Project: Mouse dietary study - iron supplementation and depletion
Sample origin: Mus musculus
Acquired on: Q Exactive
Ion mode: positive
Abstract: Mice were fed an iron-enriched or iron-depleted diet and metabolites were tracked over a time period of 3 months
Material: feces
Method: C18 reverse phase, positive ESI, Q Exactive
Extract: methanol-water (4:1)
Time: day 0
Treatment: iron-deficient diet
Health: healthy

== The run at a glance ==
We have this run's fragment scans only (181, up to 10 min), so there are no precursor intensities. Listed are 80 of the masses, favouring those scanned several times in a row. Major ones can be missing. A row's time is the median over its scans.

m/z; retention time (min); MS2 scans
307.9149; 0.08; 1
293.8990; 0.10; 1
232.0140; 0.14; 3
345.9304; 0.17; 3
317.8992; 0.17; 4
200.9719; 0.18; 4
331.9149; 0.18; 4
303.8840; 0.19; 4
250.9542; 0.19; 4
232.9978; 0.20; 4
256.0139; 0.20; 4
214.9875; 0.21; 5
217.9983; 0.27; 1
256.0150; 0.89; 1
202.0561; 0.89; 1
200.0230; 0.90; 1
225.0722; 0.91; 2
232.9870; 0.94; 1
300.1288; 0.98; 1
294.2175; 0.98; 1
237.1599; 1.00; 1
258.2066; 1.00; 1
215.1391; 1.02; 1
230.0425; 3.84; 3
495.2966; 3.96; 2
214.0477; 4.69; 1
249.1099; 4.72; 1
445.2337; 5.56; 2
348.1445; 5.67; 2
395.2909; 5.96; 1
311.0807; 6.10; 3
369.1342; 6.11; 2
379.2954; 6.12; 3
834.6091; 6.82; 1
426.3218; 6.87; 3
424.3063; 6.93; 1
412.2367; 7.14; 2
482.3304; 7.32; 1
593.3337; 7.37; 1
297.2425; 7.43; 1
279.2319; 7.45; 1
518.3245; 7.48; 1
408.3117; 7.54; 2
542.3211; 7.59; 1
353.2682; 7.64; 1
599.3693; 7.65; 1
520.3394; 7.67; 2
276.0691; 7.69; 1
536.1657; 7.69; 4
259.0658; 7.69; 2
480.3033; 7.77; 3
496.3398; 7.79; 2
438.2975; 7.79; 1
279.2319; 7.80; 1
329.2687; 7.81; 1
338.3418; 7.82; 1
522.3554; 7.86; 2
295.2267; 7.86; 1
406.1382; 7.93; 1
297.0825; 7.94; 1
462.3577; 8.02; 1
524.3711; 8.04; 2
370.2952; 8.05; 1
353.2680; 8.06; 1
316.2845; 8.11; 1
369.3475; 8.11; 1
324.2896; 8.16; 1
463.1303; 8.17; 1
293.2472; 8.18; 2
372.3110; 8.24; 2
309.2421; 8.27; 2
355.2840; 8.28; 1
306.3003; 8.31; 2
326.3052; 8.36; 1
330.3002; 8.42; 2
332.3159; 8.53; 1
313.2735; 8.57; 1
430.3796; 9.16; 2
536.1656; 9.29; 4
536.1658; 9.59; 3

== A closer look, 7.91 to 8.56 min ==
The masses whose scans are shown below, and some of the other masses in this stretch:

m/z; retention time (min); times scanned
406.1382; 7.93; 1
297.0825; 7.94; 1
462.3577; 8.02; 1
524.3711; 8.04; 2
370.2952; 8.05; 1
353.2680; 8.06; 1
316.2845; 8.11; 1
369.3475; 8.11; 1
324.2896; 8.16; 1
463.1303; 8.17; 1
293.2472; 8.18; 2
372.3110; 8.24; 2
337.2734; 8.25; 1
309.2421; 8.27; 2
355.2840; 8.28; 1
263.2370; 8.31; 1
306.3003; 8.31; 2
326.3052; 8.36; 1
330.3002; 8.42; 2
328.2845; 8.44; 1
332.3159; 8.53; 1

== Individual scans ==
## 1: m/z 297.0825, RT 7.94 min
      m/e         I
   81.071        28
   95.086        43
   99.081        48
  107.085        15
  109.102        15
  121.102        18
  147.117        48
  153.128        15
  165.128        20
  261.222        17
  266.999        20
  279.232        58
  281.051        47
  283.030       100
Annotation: Reads as siloxane background ion. A better scan would help confirm this. Confidence 0.93.

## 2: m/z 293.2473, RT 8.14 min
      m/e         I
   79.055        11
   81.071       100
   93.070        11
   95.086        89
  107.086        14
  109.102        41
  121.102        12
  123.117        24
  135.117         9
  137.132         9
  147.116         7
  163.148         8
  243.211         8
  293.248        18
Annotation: Tentatively the lipid FA 18:3 methyl ester (C19H32O2, [M+H]+). Confidence 0.53.
Assigned peaks:
293.248 C19H33O2+ (precursor)
243.211 C18H27+
163.148 C12H19+
147.116 C11H15+
137.132 C10H17+
135.117 C10H15+
123.117 C9H15+
121.102 C9H13+
109.102 C8H13+
107.086 C8H11+
95.086 C7H11+
93.070 C7H9+
81.071 C6H9+
79.055 C6H7+

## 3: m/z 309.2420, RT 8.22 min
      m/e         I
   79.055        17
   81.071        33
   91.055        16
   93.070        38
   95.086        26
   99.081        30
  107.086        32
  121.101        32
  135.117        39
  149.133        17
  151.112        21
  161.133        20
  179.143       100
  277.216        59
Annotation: Likely the lipid FA 18:3;O methyl ester (C19H32O3, [M+H]+). Confidence 0.72.
Assigned peaks:
277.216 C18H29O2+ (CH4O lost)
179.143 C12H19O+
161.133 C12H17+
151.112 C10H15O+
149.133 C11H17+
135.117 C10H15+
121.101 C9H13+
107.086 C8H11+
99.081 C6H11O+
95.086 C7H11+
93.070 C7H9+
91.055 C7H7+
81.071 C6H9+
79.055 C6H7+

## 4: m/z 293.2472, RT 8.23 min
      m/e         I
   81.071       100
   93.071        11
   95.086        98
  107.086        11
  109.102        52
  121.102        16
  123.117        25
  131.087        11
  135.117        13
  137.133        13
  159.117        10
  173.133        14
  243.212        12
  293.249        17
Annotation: Tentatively the lipid FA 18:3 methyl ester (C19H32O2, [M+H]+). Confidence 0.53.
Assigned peaks:
293.249 C19H33O2+ (precursor)
243.212 C18H27+
159.117 C12H15+
137.133 C10H17+
135.117 C10H15+
131.087 C10H11+
123.117 C9H15+
121.102 C9H13+
109.102 C8H13+
107.086 C8H11+
95.086 C7H11+
93.071 C7H9+
81.071 C6H9+

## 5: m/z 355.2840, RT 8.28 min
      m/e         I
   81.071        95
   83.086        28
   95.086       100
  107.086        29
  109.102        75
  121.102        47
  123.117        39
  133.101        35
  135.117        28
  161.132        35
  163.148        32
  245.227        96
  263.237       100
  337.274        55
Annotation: Likely formula C21H38O4 ([M+H]+, ion C21H39O4+). Confidence 0.95.
Assigned peaks:
337.274 C21H37O3+ (H2O lost)
263.237 C18H31O+ (C3H8O3 lost)
245.227 C18H29+
163.148 C12H19+
161.132 C12H17+
135.117 C10H15+
133.101 C10H13+
123.117 C9H15+
121.102 C9H13+
109.102 C8H13+
107.086 C8H11+
95.086 C7H11+
83.086 C6H11+
81.071 C6H9+

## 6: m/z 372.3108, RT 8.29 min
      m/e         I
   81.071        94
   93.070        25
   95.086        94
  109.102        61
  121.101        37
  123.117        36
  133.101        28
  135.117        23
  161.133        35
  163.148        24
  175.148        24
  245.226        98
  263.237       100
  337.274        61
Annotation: Comes out with scan 5, and together they fit one molecule, C21H38O4, as [M+H]+ there and [M+NH4]+ here. MG 18:2, C21H38O4, [M+NH4]+ (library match).
Assigned peaks:
337.274 C21H37O3+ (H2O + NH3 lost)
263.237 C18H31O+
245.226 C18H29+
175.148 C13H19+
163.148 C12H19+
161.133 C12H17+
135.117 C10H15+
133.101 C10H13+
123.117 C9H15+
121.101 C9H13+
109.102 C8H13+
95.086 C7H11+
93.070 C7H9+
81.071 C6H9+

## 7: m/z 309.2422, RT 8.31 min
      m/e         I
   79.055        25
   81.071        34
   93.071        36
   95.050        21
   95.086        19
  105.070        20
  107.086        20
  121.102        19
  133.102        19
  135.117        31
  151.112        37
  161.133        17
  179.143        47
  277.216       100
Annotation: Likely the lipid FA 18:3;O methyl ester (C19H32O3, [M+H]+). Confidence 0.75.
Assigned peaks:
277.216 C18H29O2+ (CH4O lost)
179.143 C12H19O+
161.133 C12H17+
151.112 C10H15O+
135.117 C10H15+
133.102 C10H13+
121.102 C9H13+
107.086 C8H11+
105.070 C8H9+
95.086 C7H11+
95.050 C6H7O+
93.071 C7H9+
81.071 C6H9+
79.055 C6H7+

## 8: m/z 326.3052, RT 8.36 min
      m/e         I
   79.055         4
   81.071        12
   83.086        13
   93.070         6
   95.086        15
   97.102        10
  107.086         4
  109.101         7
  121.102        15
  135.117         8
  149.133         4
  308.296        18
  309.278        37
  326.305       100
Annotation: Tentatively the lipid NAE 18:1 (C20H39NO2, [M+H]+). Confidence 0.53.
Assigned peaks:
326.305 C20H40NO2+ (precursor)
309.278 C20H37O2+ (NH3 lost)
308.296 C20H38NO+ (H2O lost)
149.133 C11H17+
135.117 C10H15+
121.102 C9H13+
109.101 C8H13+
107.086 C8H11+
97.102 C7H13+
95.086 C7H11+
93.070 C7H9+
83.086 C6H11+
81.071 C6H9+
79.055 C6H7+

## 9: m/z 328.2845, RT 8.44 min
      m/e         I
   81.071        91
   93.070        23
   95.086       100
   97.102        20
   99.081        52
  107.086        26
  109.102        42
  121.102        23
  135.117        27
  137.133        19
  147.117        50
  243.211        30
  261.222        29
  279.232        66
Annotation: Likely formula C19H34O3 ([M+NH4]+, ion C19H38NO3+). Confidence 0.91.
Assigned peaks:
279.232 C18H31O2+
261.222 C18H29O+
243.211 C18H27+
147.117 C11H15+
137.133 C10H17+
135.117 C10H15+
121.102 C9H13+
109.102 C8H13+
107.086 C8H11+
99.081 C6H11O+
97.102 C7H13+
95.086 C7H11+
93.070 C7H9+
81.071 C6H9+

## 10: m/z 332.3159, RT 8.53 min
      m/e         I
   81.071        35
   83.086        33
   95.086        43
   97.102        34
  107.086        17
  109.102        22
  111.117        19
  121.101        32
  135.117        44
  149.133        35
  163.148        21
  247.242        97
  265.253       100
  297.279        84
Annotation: Likely formula C19H38O3 ([M+NH4]+, ion C19H42NO3+). Confidence 0.98. Class: Fatty Acyls.
Chance of each structure for C19H38O3 [M+NH4]+:
14% Methyl 12-hydroxyoctadecanoate, CCCCCCC(O)CCCCCCCCCCC(=O)OC
10% methyl 10-hydroxyoctadecanoate, CCCCCCCCC(O)CCCCCCCCC(=O)OC
8% methyl (9R)-9-hydroxyoctadecanoate, CCCCCCCCCC(O)CCCCCCCC(=O)OC
7% methyl 11-hydroxyoctadecanoate, CCCCCCCC(O)CCCCCCCCCC(=O)OC
3% methyl 13-hydroxyoctadecanoate, CCCCCC(O)CCCCCCCCCCCC(=O)OC
58% something else
Assigned peaks:
297.279 C19H37O2+ (H2O + NH3 lost)
265.253 C18H33O+
247.242 C18H31+
163.148 C12H19+
149.133 C11H17+
135.117 C10H15+
121.101 C9H13+
111.117 C8H15+
109.102 C8H13+
107.086 C8H11+
97.102 C7H13+
95.086 C7H11+
83.086 C6H11+
81.071 C6H9+

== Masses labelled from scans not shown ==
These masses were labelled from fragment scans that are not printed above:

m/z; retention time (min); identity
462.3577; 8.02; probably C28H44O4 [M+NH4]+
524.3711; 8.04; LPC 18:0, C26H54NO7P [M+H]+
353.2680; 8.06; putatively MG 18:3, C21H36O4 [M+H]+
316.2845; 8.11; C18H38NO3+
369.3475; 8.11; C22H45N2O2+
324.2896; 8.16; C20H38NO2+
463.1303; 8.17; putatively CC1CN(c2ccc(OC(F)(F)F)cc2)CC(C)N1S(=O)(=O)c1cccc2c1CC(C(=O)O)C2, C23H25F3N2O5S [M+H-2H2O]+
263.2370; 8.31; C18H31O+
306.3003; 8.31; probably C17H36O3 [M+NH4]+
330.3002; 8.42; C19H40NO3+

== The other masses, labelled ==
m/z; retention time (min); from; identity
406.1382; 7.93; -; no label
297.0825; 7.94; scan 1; probably a siloxane background ion
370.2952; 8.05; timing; probably [M+NH4]+ of the molecule that gives 353.2680 (putatively MG 18:3)
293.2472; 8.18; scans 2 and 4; tentatively FA 18:3 methyl ester, C19H32O2 [M+H]+
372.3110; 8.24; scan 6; putatively MG 18:2, C21H38O4 [M+NH4]+
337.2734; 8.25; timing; probably [M+H-H2O]+ of the molecule that gives 372.3110 (putatively MG 18:2)
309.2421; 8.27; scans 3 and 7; likely FA 18:3;O methyl ester, C19H32O3 [M+H]+
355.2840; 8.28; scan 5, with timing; probably [M+H]+ of the molecule that gives 372.3110 (putatively MG 18:2)
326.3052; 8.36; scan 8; tentatively NAE 18:1, C20H39NO2 [M+H]+
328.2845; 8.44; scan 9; probably C19H34O3 [M+NH4]+
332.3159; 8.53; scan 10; probably C19H38O3 [M+NH4]+

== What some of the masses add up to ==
- At 8.06 min, 2 masses probably come from one molecule, putatively MG 18:3 (C21H36O4): 353.2680 [M+H]+ and 370.2952 [M+NH4]+.
- At 8.24 min, 3 masses probably come from one molecule, putatively MG 18:2 (C21H38O4): 372.3110 [M+NH4]+, 355.2840 [M+H]+ and 337.2734 [M+H-H2O]+.